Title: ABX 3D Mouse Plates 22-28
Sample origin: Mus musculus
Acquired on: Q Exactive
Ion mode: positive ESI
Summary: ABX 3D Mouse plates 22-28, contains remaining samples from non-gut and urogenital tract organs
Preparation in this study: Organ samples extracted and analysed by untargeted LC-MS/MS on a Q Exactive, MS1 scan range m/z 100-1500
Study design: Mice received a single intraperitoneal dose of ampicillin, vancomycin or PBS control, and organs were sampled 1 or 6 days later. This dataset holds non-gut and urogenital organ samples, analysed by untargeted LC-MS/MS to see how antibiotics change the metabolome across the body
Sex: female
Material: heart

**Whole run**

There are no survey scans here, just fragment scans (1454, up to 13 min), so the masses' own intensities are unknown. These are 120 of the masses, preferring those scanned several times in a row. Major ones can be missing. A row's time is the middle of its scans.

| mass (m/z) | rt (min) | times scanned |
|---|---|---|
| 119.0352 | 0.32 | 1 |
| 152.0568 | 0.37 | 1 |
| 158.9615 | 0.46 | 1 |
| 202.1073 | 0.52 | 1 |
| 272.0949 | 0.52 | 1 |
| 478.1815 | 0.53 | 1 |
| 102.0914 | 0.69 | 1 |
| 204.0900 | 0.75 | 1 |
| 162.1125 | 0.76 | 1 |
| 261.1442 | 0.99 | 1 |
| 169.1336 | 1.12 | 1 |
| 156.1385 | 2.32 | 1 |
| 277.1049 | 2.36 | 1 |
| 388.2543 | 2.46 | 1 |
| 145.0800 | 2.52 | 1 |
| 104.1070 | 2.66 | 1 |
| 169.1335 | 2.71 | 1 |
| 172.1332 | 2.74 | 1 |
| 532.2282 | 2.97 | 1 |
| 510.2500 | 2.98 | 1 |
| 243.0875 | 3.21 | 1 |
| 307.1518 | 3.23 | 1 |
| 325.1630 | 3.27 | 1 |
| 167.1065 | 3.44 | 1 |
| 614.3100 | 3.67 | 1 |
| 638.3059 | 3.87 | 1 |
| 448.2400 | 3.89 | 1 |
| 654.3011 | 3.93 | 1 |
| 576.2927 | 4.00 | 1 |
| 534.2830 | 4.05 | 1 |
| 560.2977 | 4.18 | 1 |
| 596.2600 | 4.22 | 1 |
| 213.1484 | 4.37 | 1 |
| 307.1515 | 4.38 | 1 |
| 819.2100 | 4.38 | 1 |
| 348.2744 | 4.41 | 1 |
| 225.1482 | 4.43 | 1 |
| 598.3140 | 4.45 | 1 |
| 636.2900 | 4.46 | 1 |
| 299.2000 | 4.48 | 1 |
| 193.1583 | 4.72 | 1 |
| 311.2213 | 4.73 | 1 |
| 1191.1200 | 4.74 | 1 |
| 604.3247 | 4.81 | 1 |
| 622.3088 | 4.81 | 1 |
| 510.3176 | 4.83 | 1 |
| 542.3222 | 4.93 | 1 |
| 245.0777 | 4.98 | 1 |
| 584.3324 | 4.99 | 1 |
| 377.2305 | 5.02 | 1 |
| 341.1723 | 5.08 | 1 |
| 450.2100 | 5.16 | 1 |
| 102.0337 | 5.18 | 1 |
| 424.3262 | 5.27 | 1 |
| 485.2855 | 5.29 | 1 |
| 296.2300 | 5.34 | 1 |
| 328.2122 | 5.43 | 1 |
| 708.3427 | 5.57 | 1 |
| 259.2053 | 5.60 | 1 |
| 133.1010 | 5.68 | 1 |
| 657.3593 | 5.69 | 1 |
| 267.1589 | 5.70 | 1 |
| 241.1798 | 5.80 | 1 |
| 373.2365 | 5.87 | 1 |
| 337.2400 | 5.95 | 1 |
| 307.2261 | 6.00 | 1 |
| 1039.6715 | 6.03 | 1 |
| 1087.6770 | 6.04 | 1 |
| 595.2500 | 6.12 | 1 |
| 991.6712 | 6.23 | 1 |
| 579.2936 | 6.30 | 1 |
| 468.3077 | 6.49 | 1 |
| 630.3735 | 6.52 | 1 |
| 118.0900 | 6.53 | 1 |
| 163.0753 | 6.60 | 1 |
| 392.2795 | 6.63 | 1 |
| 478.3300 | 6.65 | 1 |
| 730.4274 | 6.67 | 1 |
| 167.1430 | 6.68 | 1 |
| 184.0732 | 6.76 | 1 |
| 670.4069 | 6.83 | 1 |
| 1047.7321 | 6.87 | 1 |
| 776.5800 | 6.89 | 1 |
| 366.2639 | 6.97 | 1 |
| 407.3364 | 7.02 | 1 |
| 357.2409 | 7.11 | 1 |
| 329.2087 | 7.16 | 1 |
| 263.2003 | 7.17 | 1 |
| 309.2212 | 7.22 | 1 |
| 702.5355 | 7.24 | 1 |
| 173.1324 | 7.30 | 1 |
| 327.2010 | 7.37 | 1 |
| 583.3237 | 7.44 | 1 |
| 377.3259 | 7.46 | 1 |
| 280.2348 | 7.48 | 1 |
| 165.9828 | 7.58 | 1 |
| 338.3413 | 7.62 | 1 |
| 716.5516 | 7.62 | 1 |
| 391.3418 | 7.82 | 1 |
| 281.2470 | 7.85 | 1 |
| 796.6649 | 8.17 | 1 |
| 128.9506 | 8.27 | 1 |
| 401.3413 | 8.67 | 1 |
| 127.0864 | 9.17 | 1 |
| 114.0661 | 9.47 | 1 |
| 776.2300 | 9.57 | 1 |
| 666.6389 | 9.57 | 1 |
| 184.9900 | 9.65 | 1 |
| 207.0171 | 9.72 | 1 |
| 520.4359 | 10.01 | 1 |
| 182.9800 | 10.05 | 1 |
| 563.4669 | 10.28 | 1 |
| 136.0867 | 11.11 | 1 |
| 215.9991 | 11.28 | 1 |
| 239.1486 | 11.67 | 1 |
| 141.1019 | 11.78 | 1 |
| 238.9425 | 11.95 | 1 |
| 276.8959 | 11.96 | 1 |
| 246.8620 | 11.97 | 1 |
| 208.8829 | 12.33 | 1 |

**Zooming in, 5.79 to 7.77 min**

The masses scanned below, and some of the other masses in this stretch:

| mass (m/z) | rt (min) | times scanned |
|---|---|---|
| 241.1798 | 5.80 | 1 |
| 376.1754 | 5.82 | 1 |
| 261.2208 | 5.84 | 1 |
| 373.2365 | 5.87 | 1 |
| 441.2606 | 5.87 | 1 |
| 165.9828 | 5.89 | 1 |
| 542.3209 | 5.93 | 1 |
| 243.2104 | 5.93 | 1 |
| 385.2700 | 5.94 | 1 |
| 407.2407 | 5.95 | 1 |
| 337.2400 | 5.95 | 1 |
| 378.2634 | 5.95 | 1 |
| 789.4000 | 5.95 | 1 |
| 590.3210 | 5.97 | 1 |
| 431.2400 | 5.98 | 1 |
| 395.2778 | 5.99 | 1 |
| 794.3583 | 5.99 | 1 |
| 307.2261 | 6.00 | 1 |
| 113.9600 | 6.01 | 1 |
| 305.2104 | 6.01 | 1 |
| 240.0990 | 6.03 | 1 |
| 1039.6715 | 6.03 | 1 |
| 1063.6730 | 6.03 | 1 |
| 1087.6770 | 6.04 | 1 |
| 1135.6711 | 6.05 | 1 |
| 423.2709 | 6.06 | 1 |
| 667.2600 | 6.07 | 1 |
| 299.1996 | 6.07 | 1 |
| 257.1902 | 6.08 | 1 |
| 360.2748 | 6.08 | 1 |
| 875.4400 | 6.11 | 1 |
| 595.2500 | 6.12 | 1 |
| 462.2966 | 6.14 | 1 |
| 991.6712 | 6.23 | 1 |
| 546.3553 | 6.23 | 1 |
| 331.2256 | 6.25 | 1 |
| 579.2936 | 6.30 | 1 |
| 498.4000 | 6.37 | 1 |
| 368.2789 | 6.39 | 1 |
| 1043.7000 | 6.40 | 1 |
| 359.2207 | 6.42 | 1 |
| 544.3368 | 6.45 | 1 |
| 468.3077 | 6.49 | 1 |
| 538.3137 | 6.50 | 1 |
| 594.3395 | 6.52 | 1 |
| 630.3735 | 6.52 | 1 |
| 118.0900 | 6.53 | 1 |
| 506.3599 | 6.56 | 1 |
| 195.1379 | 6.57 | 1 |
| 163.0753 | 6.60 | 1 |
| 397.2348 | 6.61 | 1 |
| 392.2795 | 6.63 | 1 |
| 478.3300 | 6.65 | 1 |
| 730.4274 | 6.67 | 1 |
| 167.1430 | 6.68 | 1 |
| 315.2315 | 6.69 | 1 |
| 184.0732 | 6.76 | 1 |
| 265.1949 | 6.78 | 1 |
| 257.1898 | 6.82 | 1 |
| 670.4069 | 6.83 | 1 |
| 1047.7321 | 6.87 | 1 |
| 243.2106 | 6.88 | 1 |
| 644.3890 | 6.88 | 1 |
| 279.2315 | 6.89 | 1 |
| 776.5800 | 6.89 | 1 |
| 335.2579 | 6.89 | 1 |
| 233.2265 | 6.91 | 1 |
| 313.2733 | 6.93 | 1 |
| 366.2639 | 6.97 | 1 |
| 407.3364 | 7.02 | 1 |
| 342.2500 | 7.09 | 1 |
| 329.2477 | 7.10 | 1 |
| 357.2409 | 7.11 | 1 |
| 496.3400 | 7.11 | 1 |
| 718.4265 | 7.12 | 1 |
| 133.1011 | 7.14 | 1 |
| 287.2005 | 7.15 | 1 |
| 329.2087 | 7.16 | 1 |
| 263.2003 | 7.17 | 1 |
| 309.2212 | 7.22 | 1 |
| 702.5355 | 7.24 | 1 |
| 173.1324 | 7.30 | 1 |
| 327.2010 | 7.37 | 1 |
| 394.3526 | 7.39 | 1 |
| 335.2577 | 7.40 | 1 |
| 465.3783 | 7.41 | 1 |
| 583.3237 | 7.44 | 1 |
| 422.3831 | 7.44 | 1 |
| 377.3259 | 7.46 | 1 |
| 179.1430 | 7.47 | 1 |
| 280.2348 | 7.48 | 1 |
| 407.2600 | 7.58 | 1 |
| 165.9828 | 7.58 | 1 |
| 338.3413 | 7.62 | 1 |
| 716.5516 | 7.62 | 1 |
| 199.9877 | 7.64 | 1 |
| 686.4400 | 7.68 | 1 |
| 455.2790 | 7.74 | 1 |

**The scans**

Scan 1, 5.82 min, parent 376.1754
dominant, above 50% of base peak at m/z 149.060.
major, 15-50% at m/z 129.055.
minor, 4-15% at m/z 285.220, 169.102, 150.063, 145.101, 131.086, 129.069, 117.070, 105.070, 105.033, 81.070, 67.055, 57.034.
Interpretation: C20H26NO6+; most likely C20H22O6 as [M+NH4]+. No structure assigned. Confidence 0.99.
Assigned peaks:
169.102 C13H13+
149.060 C9H9O2+
145.101 C11H13+
131.086 C10H11+
129.069 C10H9+
129.055 C6H9O3+
117.070 C9H9+
105.070 C8H9+
105.033 C7H5O+
81.070 C6H9+
67.055 C5H7+
57.034 C3H5O+

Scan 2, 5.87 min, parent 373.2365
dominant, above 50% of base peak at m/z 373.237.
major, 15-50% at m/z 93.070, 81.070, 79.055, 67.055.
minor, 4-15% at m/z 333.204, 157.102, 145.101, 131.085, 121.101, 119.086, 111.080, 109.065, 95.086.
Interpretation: Precursor ion composition C23H33O4+; no structure assigned.
Assigned peaks:
373.237 precursor
157.102 C12H13+
145.101 C11H13+
131.085 C10H11+
121.101 C9H13+
119.086 C9H11+
111.080 C7H11O+
109.065 C7H9O+
95.086 C7H11+
93.070 C7H9+
81.070 C6H9+
79.055 C6H7+
67.055 C5H7+

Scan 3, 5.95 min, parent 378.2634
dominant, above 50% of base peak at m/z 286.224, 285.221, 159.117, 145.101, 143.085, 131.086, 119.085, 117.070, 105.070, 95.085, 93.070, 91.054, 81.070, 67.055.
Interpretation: Ion formula C22H36NO4+; adduct and structure open. Confidence 1.00.
Assigned peaks:
285.221 C20H29O+ loss of C2H7NO3
159.117 C12H15+
145.101 C11H13+
143.085 C11H11+
131.086 C10H11+
119.085 C9H11+
117.070 C9H9+
105.070 C8H9+
95.085 C7H11+
93.070 C7H9+
91.054 C7H7+
81.070 C6H9+
67.055 C5H7+

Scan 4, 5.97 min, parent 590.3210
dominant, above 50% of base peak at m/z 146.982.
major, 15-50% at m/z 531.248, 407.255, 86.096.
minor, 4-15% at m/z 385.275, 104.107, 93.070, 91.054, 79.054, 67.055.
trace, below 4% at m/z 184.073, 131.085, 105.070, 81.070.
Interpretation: A weak lead: LPC 22:6, C30H50NO7P, [M+Na]+. Confidence 0.60.
Assigned peaks:
531.248 C27H41NaO7P+ loss of C3H9N
385.275 C25H37O3+
146.982 C2H5NaO4P+
104.107 C5H14NO+
93.070 C7H9+
91.054 C7H7+
86.096 C5H12N+
79.054 C6H7+
67.055 C5H7+

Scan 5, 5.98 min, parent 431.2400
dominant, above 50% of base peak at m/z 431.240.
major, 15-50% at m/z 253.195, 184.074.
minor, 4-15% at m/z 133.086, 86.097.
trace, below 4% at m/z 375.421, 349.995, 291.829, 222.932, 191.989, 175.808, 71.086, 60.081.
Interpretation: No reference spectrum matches. No formula scored well. Fragments with one fitting formula: 133.086 C6H13O3+, 86.097 C5H12N+, 71.086 C5H11+, 60.081 C3H10N+. Possible markers: 133.086 (polyethylene glycol unit).

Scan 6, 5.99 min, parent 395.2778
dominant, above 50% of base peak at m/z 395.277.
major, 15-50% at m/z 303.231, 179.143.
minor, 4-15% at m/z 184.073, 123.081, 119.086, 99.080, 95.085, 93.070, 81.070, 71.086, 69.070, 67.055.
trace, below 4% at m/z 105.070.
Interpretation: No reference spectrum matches. Tentative formulas, best first: C23H39O5+, score 0.43. Fragments with one fitting formula: 123.081 C8H11O+, 119.086 C9H11+, 105.070 C8H9+, 99.080 C6H11O+, 95.085 C7H11+, 93.070 C7H9+, 81.070 C6H9+, 71.086 C5H11+, 69.070 C5H9+, 67.055 C5H7+.

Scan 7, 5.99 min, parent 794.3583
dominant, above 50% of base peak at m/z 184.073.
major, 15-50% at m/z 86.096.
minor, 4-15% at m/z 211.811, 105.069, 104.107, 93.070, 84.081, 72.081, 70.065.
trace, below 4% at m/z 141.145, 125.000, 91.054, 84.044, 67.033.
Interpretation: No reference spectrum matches. No formula scored well. Fragments with one fitting formula: 104.107 C5H14NO+, 86.096 C5H12N+, 84.081 C5H10N+, 72.081 C4H10N+, 70.065 C4H8N+.

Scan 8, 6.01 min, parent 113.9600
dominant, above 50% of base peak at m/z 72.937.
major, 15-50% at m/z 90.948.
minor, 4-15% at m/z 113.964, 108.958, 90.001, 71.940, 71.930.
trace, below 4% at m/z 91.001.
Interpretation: Likely inorganic or metal-containing ion. Confidence 0.80.

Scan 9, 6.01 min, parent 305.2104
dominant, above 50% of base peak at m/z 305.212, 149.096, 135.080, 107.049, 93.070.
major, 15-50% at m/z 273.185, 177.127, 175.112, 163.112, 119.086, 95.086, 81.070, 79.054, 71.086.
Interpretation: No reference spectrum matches. No formula scored well. Losses from the precursor: CH4O to 273.185. Fragments with one fitting formula: 163.112 C11H15O+, 149.096 C10H13O+, 135.080 C9H11O+, 119.086 C9H11+, 107.049 C7H7O+, 95.086 C7H11+, 93.070 C7H9+, 81.070 C6H9+, 79.054 C6H7+, 71.086 C5H11+.

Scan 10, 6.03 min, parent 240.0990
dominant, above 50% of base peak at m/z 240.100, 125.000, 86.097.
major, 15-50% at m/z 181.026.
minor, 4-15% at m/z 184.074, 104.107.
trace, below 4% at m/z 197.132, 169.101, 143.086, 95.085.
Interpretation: [M]+ of C8H19NO5P; a weak lead is C[N+](C)(C)CCOP(=O)(O)OCCC=O or something close to it. Confidence 0.50. Class: Organic phosphoric acids and derivatives.
Assigned peaks:
240.100 precursor
184.074 C5H15NO4P+ loss of C3H4O
181.026 C5H10O5P+ loss of C3H9N
125.000 C2H6O4P+
104.107 C5H14NO+
86.097 C5H12N+

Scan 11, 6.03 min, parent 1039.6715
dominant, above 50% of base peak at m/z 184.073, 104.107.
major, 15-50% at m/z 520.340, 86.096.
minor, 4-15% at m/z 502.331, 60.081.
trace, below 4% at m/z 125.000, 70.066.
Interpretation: Best ion formula, uncertain: C52H101N2O14P2+. Confidence 0.80.
Assigned peaks:
184.073 C5H15NO4P+
104.107 C5H14NO+
86.096 C5H12N+
60.081 C3H10N+

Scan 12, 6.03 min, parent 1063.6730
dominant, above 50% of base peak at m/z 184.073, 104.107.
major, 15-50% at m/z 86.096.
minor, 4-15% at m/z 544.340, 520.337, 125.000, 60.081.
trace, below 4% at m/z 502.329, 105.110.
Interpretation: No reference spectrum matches. No formula scored well. Fragments with one fitting formula: 104.107 C5H14NO+, 86.096 C5H12N+. Possible markers: 104.107 (choline).

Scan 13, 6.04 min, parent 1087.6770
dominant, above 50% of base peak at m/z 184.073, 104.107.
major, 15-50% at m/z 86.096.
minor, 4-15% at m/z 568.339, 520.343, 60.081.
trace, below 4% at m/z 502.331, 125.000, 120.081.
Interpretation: Best ion formula, uncertain: C56H101N2O14P2+. Confidence 0.59.
Assigned peaks:
184.073 C5H15NO4P+
104.107 C5H14NO+
86.096 C5H12N+
60.081 C3H10N+

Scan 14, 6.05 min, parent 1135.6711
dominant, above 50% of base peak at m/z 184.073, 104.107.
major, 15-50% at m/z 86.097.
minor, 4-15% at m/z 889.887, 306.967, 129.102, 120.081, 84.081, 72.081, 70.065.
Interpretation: Best ion formula, uncertain: C60H101N2O14P2+. This scan alone may not settle the call. Confidence 0.80.
Assigned peaks:
184.073 C5H15NO4P+
129.102 C6H13N2O+
120.081 C8H10N+
104.107 C5H14NO+
86.097 C5H12N+
84.081 C5H10N+
72.081 C4H10N+
70.065 C4H8N+

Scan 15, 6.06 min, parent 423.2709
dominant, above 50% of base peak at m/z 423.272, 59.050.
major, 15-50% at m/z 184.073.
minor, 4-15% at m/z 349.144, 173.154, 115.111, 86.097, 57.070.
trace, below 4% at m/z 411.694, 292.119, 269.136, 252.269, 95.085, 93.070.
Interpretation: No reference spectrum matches. Tentative formulas, best first: C22H40NaO6+, score 0.17. Fragments with one fitting formula: 173.154 C10H21O2+, 95.085 C7H11+, 93.070 C7H9+, 86.097 C5H12N+, 59.050 C3H7O+, 57.070 C4H9+.

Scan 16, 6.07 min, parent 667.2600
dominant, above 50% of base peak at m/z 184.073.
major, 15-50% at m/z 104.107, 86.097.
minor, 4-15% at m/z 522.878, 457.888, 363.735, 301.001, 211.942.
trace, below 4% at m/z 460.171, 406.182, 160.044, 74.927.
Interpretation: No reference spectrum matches. No formula scored well. Fragments with one fitting formula: 104.107 C5H14NO+, 86.097 C5H12N+. Possible markers: 104.107 (choline).

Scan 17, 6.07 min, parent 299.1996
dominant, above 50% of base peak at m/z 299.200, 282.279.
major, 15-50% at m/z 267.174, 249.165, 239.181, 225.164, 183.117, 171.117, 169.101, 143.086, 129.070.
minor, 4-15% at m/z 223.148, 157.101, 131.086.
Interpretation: Ion formula C20H27O2+; adduct and structure open. This scan alone may not settle the call. Confidence 0.95.
Assigned peaks:
299.200 precursor
267.174 C19H23O+ loss of CH4O
249.165 C19H21+
225.164 C17H21+ loss of C3H6O2
223.148 C17H19+ loss of C3H8O2
183.117 C14H15+
171.117 C13H15+
169.101 C13H13+
157.101 C12H13+
143.086 C11H11+
131.086 C10H11+
129.070 C10H9+

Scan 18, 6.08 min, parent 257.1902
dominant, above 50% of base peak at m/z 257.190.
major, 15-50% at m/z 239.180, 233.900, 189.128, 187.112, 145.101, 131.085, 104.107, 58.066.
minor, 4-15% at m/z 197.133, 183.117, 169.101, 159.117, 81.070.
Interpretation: Ion formula C18H25O+; adduct and structure open. Confidence 0.99.
Assigned peaks:
257.190 precursor
239.180 C18H23+ loss of H2O
197.133 C15H17+ loss of C3H8O
189.128 C13H17O+ loss of C5H8
187.112 C13H15O+ loss of C5H10
183.117 C14H15+ loss of C4H10O
169.101 C13H13+ loss of C5H12O
159.117 C12H15+ loss of C6H10O
145.101 C11H13+
131.085 C10H11+
81.070 C6H9+

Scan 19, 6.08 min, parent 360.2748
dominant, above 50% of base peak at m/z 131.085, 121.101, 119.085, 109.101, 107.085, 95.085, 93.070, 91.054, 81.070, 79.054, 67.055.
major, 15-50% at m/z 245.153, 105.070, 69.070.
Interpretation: C19H38NO5+; most likely C19H34O5 as [M+NH4]+. No structure assigned. This scan alone may not settle the call. Confidence 0.77.
Assigned peaks:
131.085 C10H11+
121.101 C9H13+
119.085 C9H11+
109.101 C8H13+
107.085 C8H11+
105.070 C8H9+
95.085 C7H11+
93.070 C7H9+
91.054 C7H7+
81.070 C6H9+
79.054 C6H7+
69.070 C5H9+
67.055 C5H7+

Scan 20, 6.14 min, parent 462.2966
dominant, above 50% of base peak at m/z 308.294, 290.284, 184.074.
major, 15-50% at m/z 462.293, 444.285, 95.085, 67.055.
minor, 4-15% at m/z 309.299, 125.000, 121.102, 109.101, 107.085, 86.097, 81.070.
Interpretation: Ion formula C23H45NO6P+; adduct and structure open. Confidence 0.95.
Assigned peaks:
462.293 precursor
308.294 C20H38NO+
290.284 C20H36N+
184.074 C5H15NO4P+
125.000 C2H6O4P+
121.102 C9H13+
109.101 C8H13+
107.085 C8H11+
95.085 C7H11+
86.097 C5H12N+
81.070 C6H9+
67.055 C5H7+

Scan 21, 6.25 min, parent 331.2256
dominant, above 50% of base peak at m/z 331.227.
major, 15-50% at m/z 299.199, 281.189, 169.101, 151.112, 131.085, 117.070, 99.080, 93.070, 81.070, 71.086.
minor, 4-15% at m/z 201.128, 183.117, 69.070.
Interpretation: Ion formula C21H31O3+; adduct and structure open. Confidence 1.00.
Assigned peaks:
331.227 precursor
281.189 C20H25O+
201.128 C14H17O+
183.117 C14H15+
169.101 C13H13+
151.112 C10H15O+
131.085 C10H11+
117.070 C9H9+
99.080 C6H11O+
93.070 C7H9+
81.070 C6H9+
71.086 C5H11+
69.070 C5H9+

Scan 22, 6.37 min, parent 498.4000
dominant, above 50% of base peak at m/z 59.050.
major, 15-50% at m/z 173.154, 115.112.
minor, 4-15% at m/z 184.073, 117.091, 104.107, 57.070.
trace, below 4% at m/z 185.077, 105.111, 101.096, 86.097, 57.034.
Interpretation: C25H56NO8+; most likely C25H52O8 as [M+NH4]+. No structure assigned. Confidence 0.95. Class: Organooxygen compounds.
Assigned peaks:
173.154 C10H21O2+
117.091 C6H13O2+
115.112 C7H15O+
59.050 C3H7O+
57.070 C4H9+
Possible structures for C25H52O8 [M+NH4]+ (probability):
CCCCOCC(C)OCC(C)OCC(C)OCC(C)OCC(C)OCC(C)OCC(C)O 25%
CCCCOC(C)COC(C)COC(C)COC(C)COC(C)COC(C)COC(C)CO 7%
other 68%

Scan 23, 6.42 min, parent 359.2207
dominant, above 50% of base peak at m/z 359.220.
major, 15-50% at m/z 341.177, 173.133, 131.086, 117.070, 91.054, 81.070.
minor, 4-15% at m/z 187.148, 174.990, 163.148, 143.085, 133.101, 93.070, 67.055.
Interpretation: Ion formula C22H31O4+; adduct and structure open. Confidence 0.93.
Assigned peaks:
359.220 precursor
187.148 C14H19+
173.133 C13H17+
163.148 C12H19+
143.085 C11H11+
133.101 C10H13+
131.086 C10H11+
117.070 C9H9+
93.070 C7H9+
91.054 C7H7+
81.070 C6H9+
67.055 C5H7+

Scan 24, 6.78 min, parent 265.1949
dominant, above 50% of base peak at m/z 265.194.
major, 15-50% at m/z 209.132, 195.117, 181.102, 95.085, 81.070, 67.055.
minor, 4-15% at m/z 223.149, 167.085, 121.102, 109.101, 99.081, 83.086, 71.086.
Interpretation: Ion formula C20H25+; adduct and structure open. Confidence 1.00.
Assigned peaks:
265.194 precursor
223.149 C17H19+ loss of C3H6
209.132 C16H17+ loss of C4H8
195.117 C15H15+ loss of C5H10
181.102 C14H13+ loss of C6H12
167.085 C13H11+ loss of C7H14
121.102 C9H13+
109.101 C8H13+
95.085 C7H11+
83.086 C6H11+
81.070 C6H9+
71.086 C5H11+
67.055 C5H7+

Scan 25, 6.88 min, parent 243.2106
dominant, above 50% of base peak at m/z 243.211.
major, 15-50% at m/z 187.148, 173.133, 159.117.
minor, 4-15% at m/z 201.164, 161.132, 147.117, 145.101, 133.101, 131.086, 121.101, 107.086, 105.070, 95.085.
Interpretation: Ion formula C18H27+; adduct and structure open. Confidence 1.00.
Assigned peaks:
243.211 precursor
201.164 C15H21+ loss of C3H6
187.148 C14H19+ loss of C4H8
173.133 C13H17+ loss of C5H10
161.132 C12H17+ loss of C6H10
159.117 C12H15+ loss of C6H12
147.117 C11H15+ loss of C7H12
145.101 C11H13+ loss of C7H14
133.101 C10H13+
131.086 C10H11+
121.101 C9H13+
107.086 C8H11+
105.070 C8H9+
95.085 C7H11+

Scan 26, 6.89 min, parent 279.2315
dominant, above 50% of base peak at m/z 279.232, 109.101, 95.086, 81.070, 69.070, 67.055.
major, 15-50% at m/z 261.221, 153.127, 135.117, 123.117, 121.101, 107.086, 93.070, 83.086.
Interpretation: Ion formula C18H31O2+; adduct and structure open. Confidence 1.00.
Assigned peaks:
279.232 precursor
261.221 C18H29O+ loss of H2O
153.127 C10H17O+
135.117 C10H15+
123.117 C9H15+
121.101 C9H13+
109.101 C8H13+
107.086 C8H11+
95.086 C7H11+
93.070 C7H9+
83.086 C6H11+
81.070 C6H9+
69.070 C5H9+
67.055 C5H7+

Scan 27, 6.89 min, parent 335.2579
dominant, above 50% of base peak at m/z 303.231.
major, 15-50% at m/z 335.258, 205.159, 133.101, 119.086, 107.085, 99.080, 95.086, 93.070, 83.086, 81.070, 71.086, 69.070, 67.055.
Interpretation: Ion formula C21H35O3+; adduct and structure open. Confidence 1.00.
Assigned peaks:
335.258 precursor
303.231 C20H31O2+ loss of CH4O
205.159 C14H21O+
133.101 C10H13+
119.086 C9H11+
107.085 C8H11+
99.080 C6H11O+
95.086 C7H11+
93.070 C7H9+
83.086 C6H11+
81.070 C6H9+
71.086 C5H11+
69.070 C5H9+
67.055 C5H7+
Possible structures for C21H34O3 [M+H]+ (probability):
methyl 7-[(1R,2S)-2-oct-1-ynyl-5-oxocyclopentyl]heptanoate, CCCCCCC#CC1CCC(=O)C1CCCCCCC(=O)OC 11%
other 89%

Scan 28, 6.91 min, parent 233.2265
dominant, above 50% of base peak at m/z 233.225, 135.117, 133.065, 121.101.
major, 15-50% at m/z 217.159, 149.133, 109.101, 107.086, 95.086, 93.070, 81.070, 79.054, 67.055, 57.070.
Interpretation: Ion formula C17H29+; adduct and structure open. Confidence 0.98.
Assigned peaks:
233.225 precursor
149.133 C11H17+ loss of C6H12
135.117 C10H15+ loss of C7H14
121.101 C9H13+
109.101 C8H13+
107.086 C8H11+
95.086 C7H11+
93.070 C7H9+
81.070 C6H9+
79.054 C6H7+
67.055 C5H7+
57.070 C4H9+
Possible structures for C17H30O [M+H-H2O]+ (probability):
heptadeca-7,9,12-trien-6-ol, CCCCC=CCC=CC=CC(O)CCCCC 28%
heptadeca-9,11,14-trien-8-ol, CCC=CCC=CC=CC(O)CCCCCCC 11%
CCCCCCCC=CCC=CC=CC(O)CC (in silico) 4%
other 57%

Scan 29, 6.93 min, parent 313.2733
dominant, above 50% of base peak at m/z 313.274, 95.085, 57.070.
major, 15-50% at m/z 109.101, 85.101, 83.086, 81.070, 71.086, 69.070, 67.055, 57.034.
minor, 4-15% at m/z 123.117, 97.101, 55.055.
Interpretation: Ion formula C19H37O3+; adduct and structure open. Confidence 1.00. Class: Glycerolipids. Possibly formed in the source.
Assigned peaks:
313.274 precursor
123.117 C9H15+
109.101 C8H13+
97.101 C7H13+
95.085 C7H11+
85.101 C6H13+
83.086 C6H11+
81.070 C6H9+
71.086 C5H11+
69.070 C5H9+
67.055 C5H7+
57.070 C4H9+
57.034 C3H5O+
55.055 C4H7+

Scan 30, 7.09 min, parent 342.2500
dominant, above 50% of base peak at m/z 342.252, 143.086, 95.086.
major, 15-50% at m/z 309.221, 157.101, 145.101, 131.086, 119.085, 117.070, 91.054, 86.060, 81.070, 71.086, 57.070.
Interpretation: Best ion formula, uncertain: C23H33O2+. The selected precursor is its M+1 isotope peak. Confidence 0.71.

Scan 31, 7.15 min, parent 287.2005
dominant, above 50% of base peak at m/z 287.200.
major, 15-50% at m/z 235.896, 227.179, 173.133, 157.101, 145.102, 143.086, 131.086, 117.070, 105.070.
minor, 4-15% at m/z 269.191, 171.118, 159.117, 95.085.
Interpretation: Ion formula C19H27O2+; adduct and structure open. Confidence 1.00.
Assigned peaks:
287.200 precursor
269.191 C19H25O+ loss of H2O
227.179 C17H23+ loss of C2H4O2
173.133 C13H17+
171.118 C13H15+
159.117 C12H15+
157.101 C12H13+
145.102 C11H13+
143.086 C11H11+
131.086 C10H11+
117.070 C9H9+
105.070 C8H9+
95.085 C7H11+

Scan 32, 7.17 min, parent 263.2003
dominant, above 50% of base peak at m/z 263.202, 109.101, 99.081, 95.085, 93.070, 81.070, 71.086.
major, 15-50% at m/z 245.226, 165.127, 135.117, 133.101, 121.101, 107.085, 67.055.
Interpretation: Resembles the [M+H-H2O]+ spectrum of FA 18:2;O (m/z 279.2319); the precursor differs by -CH4. That gives C17H27O2+. The scaffold is a hypothesis.
Assigned peaks:
263.202 precursor
165.127 C11H17O+ loss of C6H10O
135.117 C10H15+
133.101 C10H13+
121.101 C9H13+
109.101 C8H13+
107.085 C8H11+
99.081 C6H11O+
95.085 C7H11+
93.070 C7H9+
81.070 C6H9+
71.086 C5H11+
67.055 C5H7+

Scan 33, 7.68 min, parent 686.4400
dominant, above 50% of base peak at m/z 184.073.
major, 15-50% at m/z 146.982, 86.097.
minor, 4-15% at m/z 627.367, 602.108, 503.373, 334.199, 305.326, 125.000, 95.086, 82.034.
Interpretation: Ion formula C34H66NNaO9P+; adduct and structure open. Confidence 0.93. Class: Glycerophospholipids.
Assigned peaks:
334.199 C17H29NNaO4+
146.982 C2H5NaO4P+
95.086 C7H11+
86.097 C5H12N+

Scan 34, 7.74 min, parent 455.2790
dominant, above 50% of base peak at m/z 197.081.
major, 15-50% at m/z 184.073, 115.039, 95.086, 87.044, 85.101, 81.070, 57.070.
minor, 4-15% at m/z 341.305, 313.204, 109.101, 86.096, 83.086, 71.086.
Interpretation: Precursor ion composition C28H39O5+; no structure assigned.
Assigned peaks:
197.081 C10H13O4+
115.039 C5H7O3+
109.101 C8H13+
95.086 C7H11+
87.044 C4H7O2+
85.101 C6H13+
83.086 C6H11+
81.070 C6H9+
71.086 C5H11+
57.070 C4H9+

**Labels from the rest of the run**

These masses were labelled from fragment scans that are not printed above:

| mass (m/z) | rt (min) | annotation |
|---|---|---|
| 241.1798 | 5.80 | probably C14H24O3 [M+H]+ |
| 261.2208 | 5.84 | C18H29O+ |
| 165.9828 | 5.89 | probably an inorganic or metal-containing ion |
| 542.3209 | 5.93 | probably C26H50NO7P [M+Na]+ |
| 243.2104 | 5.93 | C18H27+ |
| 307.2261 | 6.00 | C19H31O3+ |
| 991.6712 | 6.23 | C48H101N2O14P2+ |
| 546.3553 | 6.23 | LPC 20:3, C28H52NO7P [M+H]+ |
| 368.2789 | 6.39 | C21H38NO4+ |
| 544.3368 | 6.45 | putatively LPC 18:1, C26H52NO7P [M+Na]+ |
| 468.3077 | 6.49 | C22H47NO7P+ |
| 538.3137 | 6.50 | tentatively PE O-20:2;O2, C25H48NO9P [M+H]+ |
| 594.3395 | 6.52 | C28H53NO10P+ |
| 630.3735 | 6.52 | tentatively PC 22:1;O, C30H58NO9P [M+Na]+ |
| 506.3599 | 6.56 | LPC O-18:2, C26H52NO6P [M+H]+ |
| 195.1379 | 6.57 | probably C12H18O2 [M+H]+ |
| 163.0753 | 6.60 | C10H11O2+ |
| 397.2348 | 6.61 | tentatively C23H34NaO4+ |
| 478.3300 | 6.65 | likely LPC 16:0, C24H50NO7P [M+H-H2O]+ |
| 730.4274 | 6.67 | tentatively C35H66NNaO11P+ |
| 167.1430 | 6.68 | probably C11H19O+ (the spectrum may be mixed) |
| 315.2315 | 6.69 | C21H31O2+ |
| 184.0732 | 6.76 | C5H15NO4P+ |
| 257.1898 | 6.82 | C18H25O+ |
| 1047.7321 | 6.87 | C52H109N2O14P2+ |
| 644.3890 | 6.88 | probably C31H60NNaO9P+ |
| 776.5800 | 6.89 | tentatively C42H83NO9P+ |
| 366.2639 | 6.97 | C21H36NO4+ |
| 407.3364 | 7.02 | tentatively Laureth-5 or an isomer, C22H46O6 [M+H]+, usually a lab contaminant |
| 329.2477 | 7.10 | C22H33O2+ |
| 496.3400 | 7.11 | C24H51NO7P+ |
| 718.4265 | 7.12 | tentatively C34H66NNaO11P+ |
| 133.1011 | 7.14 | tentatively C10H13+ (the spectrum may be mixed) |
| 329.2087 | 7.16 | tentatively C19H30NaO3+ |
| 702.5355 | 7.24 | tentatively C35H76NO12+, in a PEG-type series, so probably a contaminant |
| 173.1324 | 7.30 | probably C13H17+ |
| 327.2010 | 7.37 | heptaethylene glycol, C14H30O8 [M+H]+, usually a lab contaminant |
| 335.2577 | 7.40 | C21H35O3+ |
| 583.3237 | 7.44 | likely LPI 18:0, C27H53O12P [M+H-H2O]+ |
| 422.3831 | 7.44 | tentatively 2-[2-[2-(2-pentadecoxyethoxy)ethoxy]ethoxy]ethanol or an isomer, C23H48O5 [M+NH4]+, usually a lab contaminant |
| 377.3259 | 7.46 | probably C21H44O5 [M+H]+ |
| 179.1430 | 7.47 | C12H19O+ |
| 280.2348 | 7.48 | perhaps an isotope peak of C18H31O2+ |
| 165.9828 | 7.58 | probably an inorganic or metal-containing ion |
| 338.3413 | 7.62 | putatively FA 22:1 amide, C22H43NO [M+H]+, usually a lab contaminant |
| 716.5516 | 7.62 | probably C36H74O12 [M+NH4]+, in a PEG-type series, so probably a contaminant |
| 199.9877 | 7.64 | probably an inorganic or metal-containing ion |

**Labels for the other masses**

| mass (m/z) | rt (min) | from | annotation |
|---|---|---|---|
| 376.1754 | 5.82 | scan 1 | probably C20H22O6 [M+NH4]+ |
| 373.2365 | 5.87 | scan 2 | C23H33O4+ |
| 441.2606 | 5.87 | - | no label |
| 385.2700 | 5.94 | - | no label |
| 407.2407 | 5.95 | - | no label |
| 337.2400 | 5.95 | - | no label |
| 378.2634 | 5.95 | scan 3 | C22H36NO4+ |
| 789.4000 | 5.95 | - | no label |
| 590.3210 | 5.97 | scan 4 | tentatively LPC 22:6, C30H50NO7P [M+Na]+ |
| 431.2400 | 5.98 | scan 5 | no label |
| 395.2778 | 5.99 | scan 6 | no label |
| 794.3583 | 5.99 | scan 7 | no label |
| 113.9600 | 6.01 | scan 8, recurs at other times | probably an inorganic or metal-containing ion (perhaps background, or a peak's tail) |
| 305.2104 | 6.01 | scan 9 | no label |
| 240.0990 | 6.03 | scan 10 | tentatively C[N+](C)(C)CCOP(=O)(O)OCCC=O or an isomer, C8H19NO5P [M]+ |
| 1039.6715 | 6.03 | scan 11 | tentatively C52H101N2O14P2+ |
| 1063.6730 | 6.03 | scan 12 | no label |
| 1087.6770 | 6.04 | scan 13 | tentatively C56H101N2O14P2+ |
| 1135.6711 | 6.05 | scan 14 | tentatively C60H101N2O14P2+ |
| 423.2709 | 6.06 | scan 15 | no label |
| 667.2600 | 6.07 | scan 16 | no label |
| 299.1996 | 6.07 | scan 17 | probably C20H27O2+ |
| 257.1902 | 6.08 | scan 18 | C18H25O+ |
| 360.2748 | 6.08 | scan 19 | probably C19H34O5 [M+NH4]+ |
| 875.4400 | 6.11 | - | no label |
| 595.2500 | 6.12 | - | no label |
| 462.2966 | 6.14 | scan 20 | C23H45NO6P+ |
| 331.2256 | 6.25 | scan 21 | C21H31O3+ |
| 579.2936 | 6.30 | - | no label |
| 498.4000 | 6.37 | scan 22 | probably C25H52O8 [M+NH4]+ |
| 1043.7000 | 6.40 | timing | probably [2M+H]+ of the molecule that gives 544.3368 (putatively LPC 18:1) |
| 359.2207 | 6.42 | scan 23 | C22H31O4+ |
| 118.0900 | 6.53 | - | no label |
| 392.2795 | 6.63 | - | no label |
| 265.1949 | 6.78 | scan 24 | C20H25+ |
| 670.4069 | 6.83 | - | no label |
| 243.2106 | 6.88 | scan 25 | C18H27+ |
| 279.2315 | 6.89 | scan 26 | C18H31O2+ |
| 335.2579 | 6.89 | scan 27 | C21H35O3+ |
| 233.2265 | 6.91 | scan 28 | C17H29+ |
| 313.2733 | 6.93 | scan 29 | C19H37O3+ |
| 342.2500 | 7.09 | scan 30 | perhaps an isotope peak of C23H33O2+ |
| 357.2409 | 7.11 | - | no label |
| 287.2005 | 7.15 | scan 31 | C19H27O2+ |
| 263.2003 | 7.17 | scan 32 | C17H27O2+ |
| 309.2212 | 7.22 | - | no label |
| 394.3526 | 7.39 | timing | probably [M+NH4]+ of the molecule that gives 377.3259 (C21H44O5) |
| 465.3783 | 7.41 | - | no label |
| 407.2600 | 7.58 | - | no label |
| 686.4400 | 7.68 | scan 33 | C34H66NNaO9P+ |
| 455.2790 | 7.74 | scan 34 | C28H39O5+ |

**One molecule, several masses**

- At 6.45 min, 2 masses probably come from one molecule, putatively LPC 18:1 (C26H52NO7P): 544.3368 [M+Na]+ and 1043.7000 [2M+H]+.
- At 7.46 min, 2 masses probably come from one molecule, C21H44O5: 377.3259 [M+H]+ and 394.3526 [M+NH4]+.